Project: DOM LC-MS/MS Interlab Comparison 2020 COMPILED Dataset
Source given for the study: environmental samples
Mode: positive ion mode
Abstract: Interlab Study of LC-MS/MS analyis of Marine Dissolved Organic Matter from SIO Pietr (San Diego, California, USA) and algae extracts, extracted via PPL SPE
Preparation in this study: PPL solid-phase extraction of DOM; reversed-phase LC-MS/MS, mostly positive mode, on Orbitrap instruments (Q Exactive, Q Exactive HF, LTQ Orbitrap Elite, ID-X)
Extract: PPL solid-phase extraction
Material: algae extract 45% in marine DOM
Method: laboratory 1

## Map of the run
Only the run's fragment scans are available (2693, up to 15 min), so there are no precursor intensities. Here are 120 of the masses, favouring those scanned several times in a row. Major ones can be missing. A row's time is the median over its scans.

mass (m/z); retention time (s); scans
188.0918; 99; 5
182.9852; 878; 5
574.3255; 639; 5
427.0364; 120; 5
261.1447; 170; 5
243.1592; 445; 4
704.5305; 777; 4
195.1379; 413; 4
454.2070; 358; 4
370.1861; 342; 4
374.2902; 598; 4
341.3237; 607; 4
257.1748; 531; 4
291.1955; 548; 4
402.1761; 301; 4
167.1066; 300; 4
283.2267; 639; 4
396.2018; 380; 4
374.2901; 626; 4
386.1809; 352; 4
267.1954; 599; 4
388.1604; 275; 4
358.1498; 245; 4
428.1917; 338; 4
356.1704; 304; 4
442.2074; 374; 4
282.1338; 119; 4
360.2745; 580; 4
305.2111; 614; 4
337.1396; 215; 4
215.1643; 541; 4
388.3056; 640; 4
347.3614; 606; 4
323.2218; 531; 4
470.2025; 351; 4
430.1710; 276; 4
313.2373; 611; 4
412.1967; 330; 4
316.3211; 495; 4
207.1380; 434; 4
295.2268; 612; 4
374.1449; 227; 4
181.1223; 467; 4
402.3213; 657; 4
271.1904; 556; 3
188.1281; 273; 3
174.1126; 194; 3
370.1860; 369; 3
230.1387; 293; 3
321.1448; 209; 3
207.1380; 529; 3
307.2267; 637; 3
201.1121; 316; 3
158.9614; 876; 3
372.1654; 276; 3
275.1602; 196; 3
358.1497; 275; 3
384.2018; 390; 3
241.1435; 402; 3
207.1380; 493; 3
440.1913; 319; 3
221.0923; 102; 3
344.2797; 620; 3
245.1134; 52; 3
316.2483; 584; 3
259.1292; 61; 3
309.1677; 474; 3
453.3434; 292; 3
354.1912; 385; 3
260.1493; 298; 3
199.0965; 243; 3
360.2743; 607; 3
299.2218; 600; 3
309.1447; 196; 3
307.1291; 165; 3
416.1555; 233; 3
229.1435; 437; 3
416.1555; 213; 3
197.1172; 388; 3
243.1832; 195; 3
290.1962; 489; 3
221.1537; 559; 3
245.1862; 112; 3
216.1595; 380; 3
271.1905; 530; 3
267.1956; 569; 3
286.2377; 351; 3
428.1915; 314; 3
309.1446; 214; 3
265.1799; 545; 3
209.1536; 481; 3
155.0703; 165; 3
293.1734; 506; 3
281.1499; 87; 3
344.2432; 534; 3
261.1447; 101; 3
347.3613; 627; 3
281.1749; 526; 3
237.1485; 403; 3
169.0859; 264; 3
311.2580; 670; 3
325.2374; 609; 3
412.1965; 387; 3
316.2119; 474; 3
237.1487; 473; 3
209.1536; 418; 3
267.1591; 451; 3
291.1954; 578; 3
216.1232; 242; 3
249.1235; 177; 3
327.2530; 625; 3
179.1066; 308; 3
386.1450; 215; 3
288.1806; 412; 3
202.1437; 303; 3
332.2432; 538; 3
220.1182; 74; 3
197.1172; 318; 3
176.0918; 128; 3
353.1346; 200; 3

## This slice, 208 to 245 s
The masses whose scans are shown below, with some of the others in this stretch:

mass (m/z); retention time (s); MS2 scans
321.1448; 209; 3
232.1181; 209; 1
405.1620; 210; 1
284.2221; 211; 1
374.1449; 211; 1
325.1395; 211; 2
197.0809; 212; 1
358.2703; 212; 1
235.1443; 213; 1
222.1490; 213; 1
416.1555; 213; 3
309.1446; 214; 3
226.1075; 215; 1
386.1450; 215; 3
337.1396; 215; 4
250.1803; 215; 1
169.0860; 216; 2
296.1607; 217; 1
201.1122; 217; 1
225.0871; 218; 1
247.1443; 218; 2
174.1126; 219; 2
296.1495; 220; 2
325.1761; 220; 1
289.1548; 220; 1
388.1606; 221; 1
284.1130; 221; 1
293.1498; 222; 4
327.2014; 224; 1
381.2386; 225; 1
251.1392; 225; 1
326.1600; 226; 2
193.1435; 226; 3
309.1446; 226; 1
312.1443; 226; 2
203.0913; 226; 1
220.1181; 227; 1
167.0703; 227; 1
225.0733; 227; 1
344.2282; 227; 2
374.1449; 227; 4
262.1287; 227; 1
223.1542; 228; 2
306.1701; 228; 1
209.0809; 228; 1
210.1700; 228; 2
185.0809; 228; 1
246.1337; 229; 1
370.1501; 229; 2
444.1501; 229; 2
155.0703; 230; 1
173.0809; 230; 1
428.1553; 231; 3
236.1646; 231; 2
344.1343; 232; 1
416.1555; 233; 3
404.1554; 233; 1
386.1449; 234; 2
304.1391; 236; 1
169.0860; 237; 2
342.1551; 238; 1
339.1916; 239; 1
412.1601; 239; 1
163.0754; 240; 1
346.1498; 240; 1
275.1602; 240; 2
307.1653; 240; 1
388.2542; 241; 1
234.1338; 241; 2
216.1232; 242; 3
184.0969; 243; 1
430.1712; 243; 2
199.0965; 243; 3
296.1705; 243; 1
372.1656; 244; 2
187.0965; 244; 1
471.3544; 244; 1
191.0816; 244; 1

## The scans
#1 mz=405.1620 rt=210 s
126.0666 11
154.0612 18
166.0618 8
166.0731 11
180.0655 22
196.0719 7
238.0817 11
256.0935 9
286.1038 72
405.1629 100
Candidate ion formulas, none certain: C15H25N4O9+, score 0.47. By mass alone: 154.0612 C6H8N3O2+, 126.0666 C5H8N3O+.

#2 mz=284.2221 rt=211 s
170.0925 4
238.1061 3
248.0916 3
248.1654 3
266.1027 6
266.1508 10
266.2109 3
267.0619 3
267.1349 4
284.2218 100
Best ion formula, uncertain: C16H30NO3+. This spectrum alone may not be enough to confirm it.

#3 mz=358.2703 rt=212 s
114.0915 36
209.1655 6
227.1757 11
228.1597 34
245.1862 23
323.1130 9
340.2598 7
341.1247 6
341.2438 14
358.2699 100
[M+H]+ of C18H35N3O4; best candidate, uncertain: 6-[6-(6-aminohexanoylamino)hexanoylamino]hexanoic acid, NCCCCCC(=O)NCCCCCC(=O)NCCCCCC(=O)O.
Peak assignments:
m/z 358.2699 C18H36N3O4+ (precursor)
m/z 341.2438 C18H33N2O4+ loss of NH3
m/z 340.2598 C18H34N3O3+ loss of H2O
m/z 245.1862 C12H25N2O3+
m/z 228.1597 C12H22NO3+
m/z 227.1757 C12H23N2O2+
m/z 209.1655 C12H21N2O+
m/z 114.0915 C6H12NO+
Ranked candidates for C18H35N3O4 [M+H]+:
6-[6-(6-aminohexanoylamino)hexanoylamino]hexanoic acid, NCCCCCC(=O)NCCCCCC(=O)NCCCCCC(=O)O 0.53
other 0.47

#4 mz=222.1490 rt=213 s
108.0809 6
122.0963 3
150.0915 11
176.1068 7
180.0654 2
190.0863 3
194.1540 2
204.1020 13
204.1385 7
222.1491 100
The ion is C13H20NO2+.
Peak assignments:
m/z 222.1491 C13H20NO2+ (precursor)
m/z 204.1385 C13H18NO+ loss of H2O
m/z 194.1540 C12H20NO+ loss of CO
m/z 176.1068 C11H14NO+ loss of C2H6O
m/z 150.0915 C9H12NO+ loss of C4H8O
m/z 122.0963 C8H12N+
m/z 108.0809 C7H10N+

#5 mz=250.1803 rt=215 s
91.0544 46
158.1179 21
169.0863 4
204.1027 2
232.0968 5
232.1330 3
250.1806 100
Likely formula C15H24NO2 ([M]+, ion C15H24NO2+).
Peak assignments:
m/z 250.1806 C15H24NO2+ (precursor)
m/z 158.1179 C8H16NO2+ loss of C7H8
m/z 91.0544 C7H7+
Ranked candidates:
C[N+](C)(CCCCCC(=O)O)Cc1ccccc1 as [M]+ (in silico) 0.21
8-(benzylamino)octanoic acid, O=C(O)CCCCCCCNCc1ccccc1 as [M+H]+ 0.03
other 0.76

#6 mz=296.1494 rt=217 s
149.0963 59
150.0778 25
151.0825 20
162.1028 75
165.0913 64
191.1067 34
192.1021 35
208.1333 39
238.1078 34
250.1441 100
Losses from the precursor: CH2O2 to 250.1441. By mass alone: 165.0913 C10H13O2+, 162.1028 C9H12N3+, 150.0778 C6H8N5+, 149.0963 C10H13O+.

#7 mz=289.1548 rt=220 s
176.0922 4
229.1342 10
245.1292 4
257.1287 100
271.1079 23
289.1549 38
[M+H]+ of C16H20N2O3; best candidate, uncertain: COC(=O)c1ccc(C)cc1C1=NC(C)(C(C)C)C(=O)N1.
Peak assignments:
m/z 289.1549 C16H21N2O3+ (precursor)
m/z 257.1287 C15H17N2O2+ loss of CH4O
m/z 245.1292 C14H17N2O2+ loss of C2H4O
m/z 229.1342 C14H17N2O+ loss of C2H4O2
Ranked candidates for C16H20N2O3 [M+H]+:
COC(=O)c1ccc(C)cc1C1=NC(C)(C(C)C)C(=O)N1 0.62
Imazamethabenz methyl (meta), COC(=O)c1cc(C)ccc1C1=NC(C)(C(C)C)C(=O)N1 0.16
Rollipyrrole, C=CC1=C(C)C(=O)NC1(C=C1NC(=O)C(CC)=C1C)OC 0.06
CCC1=C(C)C(=O)NC1=Cc1[nH]c(C)c(C(=O)OC)c1C 0.04
other 0.12

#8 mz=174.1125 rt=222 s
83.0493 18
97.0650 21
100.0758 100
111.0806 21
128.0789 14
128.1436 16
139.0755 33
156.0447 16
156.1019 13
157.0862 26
The ion is C8H16NO3+.
Peak assignments:
m/z 157.0862 C8H13O3+ loss of NH3
m/z 156.1019 C8H14NO2+ loss of H2O
m/z 139.0755 C8H11O2+ loss of H2O + NH3
m/z 111.0806 C7H11O+ loss of CH5NO2
m/z 97.0650 C6H9O+ loss of C2H7NO2
m/z 83.0493 C5H7O+ loss of C3H9NO2

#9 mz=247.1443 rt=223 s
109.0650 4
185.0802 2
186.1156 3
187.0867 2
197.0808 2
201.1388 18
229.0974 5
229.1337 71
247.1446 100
The ion is C14H19N2O2+.
Peak assignments:
m/z 247.1446 C14H19N2O2+ (precursor)
m/z 229.1337 C14H17N2O+ loss of H2O
m/z 201.1388 C13H17N2+ loss of CH2O2
m/z 109.0650 C7H9O+

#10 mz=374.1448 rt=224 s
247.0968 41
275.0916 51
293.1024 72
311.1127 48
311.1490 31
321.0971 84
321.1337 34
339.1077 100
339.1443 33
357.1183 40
The ion is C16H24NO9+.
Peak assignments:
m/z 357.1183 C16H21O9+ loss of NH3
m/z 339.1077 C16H19O8+ loss of H2O + NH3
m/z 321.0971 C16H17O7+ loss of 2 H2O + NH3
m/z 311.1127 C15H19O7+ loss of CH5NO2
m/z 293.1024 C15H17O6+
m/z 275.0916 C15H15O5+
m/z 247.0968 C14H15O4+

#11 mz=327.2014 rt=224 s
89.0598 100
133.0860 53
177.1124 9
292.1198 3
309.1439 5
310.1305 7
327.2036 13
Tentatively heptaethylene glycol, OCCOCCOCCOCCOCCOCCOCCO or a related isomer (C14H30O8, [M+H]+).
Peak assignments:
m/z 327.2036 C14H31O8+ (precursor)
m/z 177.1124 C8H17O4+
m/z 133.0860 C6H13O3+
m/z 89.0598 C4H9O2+
Ranked candidates for C14H30O8 [M+H]+:
heptaethylene glycol, OCCOCCOCCOCCOCCOCCOCCO 0.14
other 0.86

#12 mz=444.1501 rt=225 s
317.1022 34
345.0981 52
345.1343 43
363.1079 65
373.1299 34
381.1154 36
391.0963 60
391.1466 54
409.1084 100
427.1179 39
The ion is C19H26NO11+. This scan alone may not settle the call.
Peak assignments:
m/z 391.1466 C16H25NO10+•
m/z 363.1079 C18H19O8+
m/z 345.0981 C18H17O7+
m/z 317.1022 C17H17O6+

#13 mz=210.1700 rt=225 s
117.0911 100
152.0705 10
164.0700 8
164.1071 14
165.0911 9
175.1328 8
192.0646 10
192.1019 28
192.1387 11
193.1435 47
Likely formula C9H20O4 ([M+NH4]+, ion C9H24NO4+). Likely class: Organooxygen compounds.
Peak assignments:
m/z 193.1435 C9H21O4+ loss of NH3
m/z 175.1328 C9H19O3+ loss of H2O + NH3
m/z 117.0911 C6H13O2+

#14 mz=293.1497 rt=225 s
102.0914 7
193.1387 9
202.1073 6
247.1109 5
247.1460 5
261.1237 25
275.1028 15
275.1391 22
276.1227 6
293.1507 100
Likely formula C15H20N2O4 ([M+H]+, ion C15H21N2O4+).
Peak assignments:
m/z 293.1507 C15H21N2O4+ (precursor)
m/z 276.1227 C15H18NO4+ loss of NH3
m/z 275.1391 C15H19N2O3+ loss of H2O
m/z 261.1237 C14H17N2O3+ loss of CH4O
m/z 202.1073 C9H16NO4+ loss of C6H5N
m/z 102.0914 C5H12NO+

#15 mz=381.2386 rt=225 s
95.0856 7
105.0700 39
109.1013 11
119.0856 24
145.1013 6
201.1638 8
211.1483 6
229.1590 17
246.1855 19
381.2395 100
Candidate ion formulas, none certain: C20H33N2O5+, score 0.55. If C20H33N2O5+: peaks explained: 246.1855 C16H24NO+, 229.1590 C16H21O+, 201.1638 C15H21+, 145.1013 C11H13+, 119.0856 C9H11+, 109.1013 C8H13+, 105.0700 C8H9+, 95.0856 C7H11+.

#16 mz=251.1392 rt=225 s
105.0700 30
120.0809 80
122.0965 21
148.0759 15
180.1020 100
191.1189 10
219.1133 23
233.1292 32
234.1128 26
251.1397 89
Tentatively COC(=O)C(Cc1ccccc1)NC(=O)C(C)N or a related isomer (C13H18N2O3, [M+H]+). Likely class: Carboxylic acids and derivatives.
Peak assignments:
m/z 251.1397 C13H19N2O3+ (precursor)
m/z 234.1128 C13H16NO3+ loss of NH3
m/z 233.1292 C13H17N2O2+ loss of H2O
m/z 219.1133 C12H15N2O2+ loss of CH4O
m/z 191.1189 C11H15N2O+ loss of C2H4O2
m/z 180.1020 C10H14NO2+ loss of C3H5NO
m/z 148.0759 C9H10NO+
m/z 122.0965 C8H12N+
m/z 120.0809 C8H10N+
m/z 105.0700 C8H9+

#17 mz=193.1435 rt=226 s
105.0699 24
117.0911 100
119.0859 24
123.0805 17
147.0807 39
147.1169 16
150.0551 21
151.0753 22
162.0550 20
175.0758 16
Appears at about the same time as scan 13, and the two masses fit one molecule, C9H20O4, as [M+NH4]+ there and [M+H]+ here. Without that clue: By mass alone: 117.0911 C6H13O2+.

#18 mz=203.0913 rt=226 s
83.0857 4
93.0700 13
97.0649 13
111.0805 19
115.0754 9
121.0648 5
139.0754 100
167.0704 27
Likely formula C9H14O5 ([M+H]+, ion C9H15O5+).
Peak assignments:
m/z 167.0704 C9H11O3+ loss of 2 H2O
m/z 139.0754 C8H11O2+ loss of CH2O2 + H2O
m/z 121.0648 C8H9O+
m/z 115.0754 C6H11O2+ loss of C3H4O3
m/z 111.0805 C7H11O+ loss of C2H4O4
m/z 97.0649 C6H9O+
m/z 93.0700 C7H9+

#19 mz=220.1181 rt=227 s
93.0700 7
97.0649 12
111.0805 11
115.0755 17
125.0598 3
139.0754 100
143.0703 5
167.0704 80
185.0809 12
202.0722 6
Appears at about the same time as scan 18, and the two masses fit one molecule, C9H14O5, as [M+H]+ there and [M+NH4]+ here. So this ion is probably C9H18NO5+.
Peak assignments:
m/z 185.0809 C9H13O4+ loss of H2O + NH3
m/z 167.0704 C9H11O3+ loss of 2 H2O + NH3
m/z 143.0703 C7H11O3+ loss of C2H7NO2
m/z 139.0754 C8H11O2+
m/z 115.0755 C6H11O2+
m/z 111.0805 C7H11O+
m/z 97.0649 C6H9O+
m/z 93.0700 C7H9+

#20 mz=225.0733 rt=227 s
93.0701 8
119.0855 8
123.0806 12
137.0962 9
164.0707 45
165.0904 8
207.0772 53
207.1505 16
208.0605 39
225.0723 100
Appears at about the same time as scan 18, and the two masses fit one molecule, C9H14O5, as [M+H]+ there and [M+Na]+ here. So this ion is probably C9H14NaO5+.

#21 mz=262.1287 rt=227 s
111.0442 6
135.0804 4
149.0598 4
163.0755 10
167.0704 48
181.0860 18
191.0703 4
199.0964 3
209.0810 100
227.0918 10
Likely formula C11H16O6 ([M+NH4]+, ion C11H20NO6+).
Peak assignments:
m/z 227.0918 C11H15O5+ loss of H2O + NH3
m/z 209.0810 C11H13O4+ loss of 2 H2O + NH3
m/z 181.0860 C10H13O3+
m/z 167.0704 C9H11O3+
m/z 163.0755 C10H11O2+
m/z 135.0804 C9H11O+
m/z 111.0442 C6H7O2+

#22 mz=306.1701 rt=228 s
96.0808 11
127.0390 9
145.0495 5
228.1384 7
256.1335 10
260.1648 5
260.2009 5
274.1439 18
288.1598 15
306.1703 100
Likely formula C17H23NO4 ([M+H]+, ion C17H24NO4+).
Peak assignments:
m/z 306.1703 C17H24NO4+ (precursor)
m/z 288.1598 C17H22NO3+ loss of H2O
m/z 274.1439 C16H20NO3+ loss of CH4O
m/z 260.1648 C16H22NO2+ loss of CH2O2
m/z 256.1335 C16H18NO2+
m/z 228.1384 C15H18NO+ loss of C2H6O3
m/z 145.0495 C6H9O4+
m/z 127.0390 C6H7O3+
m/z 96.0808 C6H10N+

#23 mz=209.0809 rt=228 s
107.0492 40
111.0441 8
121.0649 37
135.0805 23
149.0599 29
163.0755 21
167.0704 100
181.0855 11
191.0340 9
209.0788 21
Elutes with scan 21, and together they fit one molecule, C11H16O6, as [M+NH4]+ there and [M+H-2H2O]+ here. So this ion is probably C11H13O4+.
Peak assignments:
m/z 209.0788 C11H13O4+ (precursor)
m/z 181.0855 C10H13O3+ loss of CO
m/z 167.0704 C9H11O3+ loss of C2H2O
m/z 163.0755 C10H11O2+ loss of CH2O2
m/z 149.0599 C9H9O2+ loss of C2H4O2
m/z 135.0805 C9H11O+ loss of C2H2O3
m/z 121.0649 C8H9O+ loss of C3H4O3
m/z 111.0441 C6H7O2+ loss of C5H6O2
m/z 107.0492 C7H7O+

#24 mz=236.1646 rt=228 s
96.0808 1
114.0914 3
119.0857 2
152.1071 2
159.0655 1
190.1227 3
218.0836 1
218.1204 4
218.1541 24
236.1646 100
The ion is C14H22NO2+.
Peak assignments:
m/z 236.1646 C14H22NO2+ (precursor)
m/z 218.1541 C14H20NO+ loss of H2O
m/z 190.1227 C12H16NO+ loss of C2H6O
m/z 152.1071 C9H14NO+ loss of C5H8O
m/z 119.0857 C9H11+
m/z 114.0914 C6H12NO+
m/z 96.0808 C6H10N+

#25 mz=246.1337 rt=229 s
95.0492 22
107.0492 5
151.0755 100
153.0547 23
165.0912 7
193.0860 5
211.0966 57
Likely formula C11H16O5 ([M+NH4]+, ion C11H20NO5+).
Peak assignments:
m/z 211.0966 C11H15O4+ loss of H2O + NH3
m/z 193.0860 C11H13O3+ loss of 2 H2O + NH3
m/z 165.0912 C10H13O2+
m/z 153.0547 C8H9O3+
m/z 151.0755 C9H11O2+
m/z 107.0492 C7H7O+
m/z 95.0492 C6H7O+
Ranked candidates for C11H16O5 [M+NH4]+:
4,7,10-trioxoundecanoic acid, CC(=O)CCC(=O)CCC(=O)CCC(=O)O 0.33
other 0.67

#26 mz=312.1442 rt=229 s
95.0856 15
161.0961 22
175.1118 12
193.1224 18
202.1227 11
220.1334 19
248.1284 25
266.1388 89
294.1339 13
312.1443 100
[M+H]+ of 3-Pyrrolidineacetic acid, 2-carboxy-4-[(1Z,3E,5R)-5-carboxy-1-methyl-1,3-hexadien-1-yl]-, (2S,3S,4S)- (C15H21NO6); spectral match. OC(=O)C(C)C=CC=C(C)C1CNC(C(=O)O)C1CC(=O)O.
Peak assignments:
m/z 312.1443 C15H22NO6+ (precursor)
m/z 294.1339 C15H20NO5+ loss of H2O
m/z 266.1388 C14H20NO4+ loss of CH2O2
m/z 248.1284 C14H18NO3+ loss of CH2O2 + H2O
m/z 220.1334 C13H18NO2+ loss of C2H4O4
m/z 202.1227 C13H16NO+
m/z 193.1224 C12H17O2+
m/z 175.1118 C12H15O+
m/z 161.0961 C11H13O+
m/z 95.0856 C7H11+

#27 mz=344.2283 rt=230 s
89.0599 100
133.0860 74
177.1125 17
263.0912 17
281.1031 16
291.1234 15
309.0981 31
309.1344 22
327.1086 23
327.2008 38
Elutes with scan 11, and the two masses fit one molecule, C14H30O8, as [M+H]+ there and [M+NH4]+ here. [M+NH4]+ of C14H30O8; probably heptaethylene glycol, OCCOCCOCCOCCOCCOCCOCCO or a near isomer.
Peak assignments:
m/z 327.2008 C14H31O8+ loss of NH3
m/z 177.1125 C8H17O4+
m/z 133.0860 C6H13O3+
m/z 89.0599 C4H9O2+
Ranked candidates for C14H30O8 [M+NH4]+:
heptaethylene glycol, OCCOCCOCCOCCOCCOCCOCCO 0.14
other 0.86

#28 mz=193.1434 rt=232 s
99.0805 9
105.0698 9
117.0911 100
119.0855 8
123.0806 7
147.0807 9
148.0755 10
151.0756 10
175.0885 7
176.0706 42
Appears at about the same time as scan 13, and together they fit one molecule, C9H20O4, as [M+NH4]+ there and [M+H]+ here. So this ion is probably C9H21O4+.
Peak assignments:
m/z 123.0806 C8H11O+
m/z 117.0911 C6H13O2+ loss of C3H8O2
m/z 105.0698 C8H9+
m/z 99.0805 C6H11O+

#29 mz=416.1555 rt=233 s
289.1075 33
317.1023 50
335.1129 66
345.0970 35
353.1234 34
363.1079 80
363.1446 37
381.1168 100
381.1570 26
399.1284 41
Likely formula C18H22O10 ([M+NH4]+, ion C18H26NO10+).
Peak assignments:
m/z 399.1284 C18H23O10+ loss of NH3
m/z 363.1079 C18H19O8+ loss of 2 H2O + NH3
m/z 353.1234 C17H21O8+ loss of CH5NO2
m/z 345.0970 C18H17O7+
m/z 335.1129 C17H19O7+
m/z 317.1023 C17H17O6+
m/z 289.1075 C16H17O5+

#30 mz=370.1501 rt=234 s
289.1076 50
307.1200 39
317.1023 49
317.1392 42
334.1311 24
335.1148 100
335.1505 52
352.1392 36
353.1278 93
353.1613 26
The ion is C17H24NO8+.
Peak assignments:
m/z 352.1392 C17H22NO7+ loss of H2O
m/z 317.1023 C17H17O6+ loss of 2 H2O + NH3
m/z 289.1076 C16H17O5+

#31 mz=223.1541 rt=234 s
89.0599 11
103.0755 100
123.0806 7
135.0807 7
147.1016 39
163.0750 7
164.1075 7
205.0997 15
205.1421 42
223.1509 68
By mass alone: 164.1075 C10H14NO+, 147.1016 C7H15O3+, 103.0755 C5H11O2+, 89.0599 C4H9O2+.

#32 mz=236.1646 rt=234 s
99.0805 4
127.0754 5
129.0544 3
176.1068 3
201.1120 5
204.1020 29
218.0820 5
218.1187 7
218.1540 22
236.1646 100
The ion is C14H22NO2+.

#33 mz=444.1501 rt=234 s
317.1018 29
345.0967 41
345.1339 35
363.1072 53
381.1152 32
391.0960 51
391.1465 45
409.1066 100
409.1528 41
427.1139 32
The ion is C19H26NO11+. This scan alone may not settle the call.
Peak assignments:
m/z 391.1465 C16H25NO10+•
m/z 363.1072 C18H19O8+
m/z 345.0967 C18H17O7+
m/z 317.1018 C17H17O6+

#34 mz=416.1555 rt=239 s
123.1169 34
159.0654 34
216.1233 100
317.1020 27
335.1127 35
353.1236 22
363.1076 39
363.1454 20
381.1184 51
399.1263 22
The ion is C18H26NO10+.
Peak assignments:
m/z 381.1184 C18H21O9+ loss of H2O + NH3
m/z 363.1076 C18H19O8+ loss of 2 H2O + NH3
m/z 353.1236 C17H21O8+ loss of CH5NO2
m/z 335.1127 C17H19O7+
m/z 317.1020 C17H17O6+
m/z 216.1233 C10H18NO4+
m/z 159.0654 C7H11O4+
m/z 123.1169 C9H15+

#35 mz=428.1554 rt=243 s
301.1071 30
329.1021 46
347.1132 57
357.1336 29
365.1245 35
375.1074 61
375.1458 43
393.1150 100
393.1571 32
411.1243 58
Likely formula C19H22O10 ([M+NH4]+, ion C19H26NO10+).
Peak assignments:
m/z 375.1074 C19H19O8+ loss of 2 H2O + NH3
m/z 365.1245 C18H21O8+ loss of CH5NO2
m/z 347.1132 C18H19O7+
m/z 329.1021 C18H17O6+
m/z 301.1071 C17H17O5+

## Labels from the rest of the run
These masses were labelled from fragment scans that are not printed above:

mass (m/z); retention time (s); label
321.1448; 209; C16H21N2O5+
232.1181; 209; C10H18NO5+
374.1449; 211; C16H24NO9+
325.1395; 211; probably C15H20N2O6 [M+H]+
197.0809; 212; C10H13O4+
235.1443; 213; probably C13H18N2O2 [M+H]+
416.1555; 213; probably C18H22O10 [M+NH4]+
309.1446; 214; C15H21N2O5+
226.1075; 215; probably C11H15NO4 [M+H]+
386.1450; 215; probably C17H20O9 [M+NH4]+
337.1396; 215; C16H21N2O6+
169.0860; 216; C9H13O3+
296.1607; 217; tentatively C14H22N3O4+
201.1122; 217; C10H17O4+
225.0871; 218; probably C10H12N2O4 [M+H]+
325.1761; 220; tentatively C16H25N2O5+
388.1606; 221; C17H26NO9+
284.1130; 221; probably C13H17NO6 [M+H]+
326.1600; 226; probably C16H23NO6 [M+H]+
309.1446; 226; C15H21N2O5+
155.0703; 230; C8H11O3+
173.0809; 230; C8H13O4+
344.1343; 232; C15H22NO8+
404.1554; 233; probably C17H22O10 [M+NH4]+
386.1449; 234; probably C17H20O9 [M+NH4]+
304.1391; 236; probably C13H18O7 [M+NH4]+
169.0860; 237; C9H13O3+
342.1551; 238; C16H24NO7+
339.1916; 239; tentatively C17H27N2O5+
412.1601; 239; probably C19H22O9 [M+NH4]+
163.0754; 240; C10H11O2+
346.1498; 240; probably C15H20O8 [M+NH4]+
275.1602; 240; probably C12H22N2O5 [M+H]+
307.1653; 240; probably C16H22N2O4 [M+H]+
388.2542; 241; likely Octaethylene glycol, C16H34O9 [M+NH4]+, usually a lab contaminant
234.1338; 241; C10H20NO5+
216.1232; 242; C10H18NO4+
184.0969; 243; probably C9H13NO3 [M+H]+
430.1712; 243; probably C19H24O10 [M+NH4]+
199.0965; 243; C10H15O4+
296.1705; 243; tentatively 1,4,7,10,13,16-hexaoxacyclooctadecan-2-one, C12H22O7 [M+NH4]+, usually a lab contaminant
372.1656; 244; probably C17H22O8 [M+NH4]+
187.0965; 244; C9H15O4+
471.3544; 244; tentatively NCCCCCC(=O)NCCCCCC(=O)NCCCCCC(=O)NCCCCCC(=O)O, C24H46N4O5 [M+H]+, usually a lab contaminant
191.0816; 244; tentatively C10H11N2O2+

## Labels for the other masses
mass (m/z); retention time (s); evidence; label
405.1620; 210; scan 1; unknown
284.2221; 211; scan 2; tentatively C16H30NO3+
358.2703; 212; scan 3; tentatively 6-[6-(6-aminohexanoylamino)hexanoylamino]hexanoic acid, C18H35N3O4 [M+H]+, usually a lab contaminant
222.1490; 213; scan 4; C13H20NO2+
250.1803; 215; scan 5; probably C15H24NO2 [M]+
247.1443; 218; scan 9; C14H19N2O2+
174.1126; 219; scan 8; C8H16NO3+
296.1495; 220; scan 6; unknown
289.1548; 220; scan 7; tentatively COC(=O)c1ccc(C)cc1C1=NC(C)(C(C)C)C(=O)N1, C16H20N2O3 [M+H]+
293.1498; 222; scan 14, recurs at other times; probably C15H20N2O4 [M+H]+ (perhaps background, or a peak's tail)
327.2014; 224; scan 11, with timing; probably [M+H]+ of the molecule that gives 344.2282 (likely heptaethylene glycol or an isomer), usually a lab contaminant
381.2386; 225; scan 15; unknown
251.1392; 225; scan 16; tentatively COC(=O)C(Cc1ccccc1)NC(=O)C(C)N or an isomer, C13H18N2O3 [M+H]+
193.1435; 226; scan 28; probably C9H20O4 [M+H]+
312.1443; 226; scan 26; putatively 3-Pyrrolidineacetic acid, 2-carboxy-4-[(1Z,3E,5R)-5-carboxy-1-methyl-1,3-hexadien-1-yl]-, (2S,3S,4S)-, C15H21NO6 [M+H]+
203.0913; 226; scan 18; probably C9H14O5 [M+H]+
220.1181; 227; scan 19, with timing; probably [M+NH4]+ of the molecule that gives 203.0913 (C9H14O5)
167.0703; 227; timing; probably [M+H-2H2O]+ of the molecule that gives 203.0913 (C9H14O5)
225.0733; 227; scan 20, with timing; probably [M+Na]+ of the molecule that gives 203.0913 (C9H14O5)
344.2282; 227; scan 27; likely heptaethylene glycol or an isomer, C14H30O8 [M+NH4]+, usually a lab contaminant
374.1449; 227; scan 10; C16H24NO9+
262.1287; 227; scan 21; probably C11H16O6 [M+NH4]+
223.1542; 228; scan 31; unknown
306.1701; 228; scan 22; probably C17H23NO4 [M+H]+
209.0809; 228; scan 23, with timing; probably [M+H-2H2O]+ of the molecule that gives 262.1287 (C11H16O6)
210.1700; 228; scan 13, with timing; probably [M+NH4]+ of the molecule that gives 193.1435 (C9H20O4)
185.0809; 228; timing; probably [M+H-H2O]+ of the molecule that gives 203.0913 (C9H14O5)
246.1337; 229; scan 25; probably C11H16O5 [M+NH4]+
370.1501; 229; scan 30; C17H24NO8+
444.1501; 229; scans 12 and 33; probably C19H26NO11+
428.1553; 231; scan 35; probably C19H22O10 [M+NH4]+
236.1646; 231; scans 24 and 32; C14H22NO2+
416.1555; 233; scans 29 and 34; probably C18H22O10 [M+NH4]+

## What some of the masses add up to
- At 226 s, 2 masses probably come from one molecule, C9H20O4: 193.1435 [M+H]+ and 210.1700 [M+NH4]+.
- At 226 s, 5 masses probably come from one molecule, C9H14O5: 203.0913 [M+H]+, 225.0733 [M+Na]+, 220.1181 [M+NH4]+, 185.0809 [M+H-H2O]+ and 167.0703 [M+H-2H2O]+.
- At 227 s, 2 masses probably come from one molecule, likely heptaethylene glycol or an isomer (C14H30O8), usually a lab contaminant: 344.2282 [M+NH4]+ and 327.2014 [M+H]+.
- At 227 s, 2 masses probably come from one molecule, C11H16O6: 262.1287 [M+NH4]+ and 209.0809 [M+H-2H2O]+.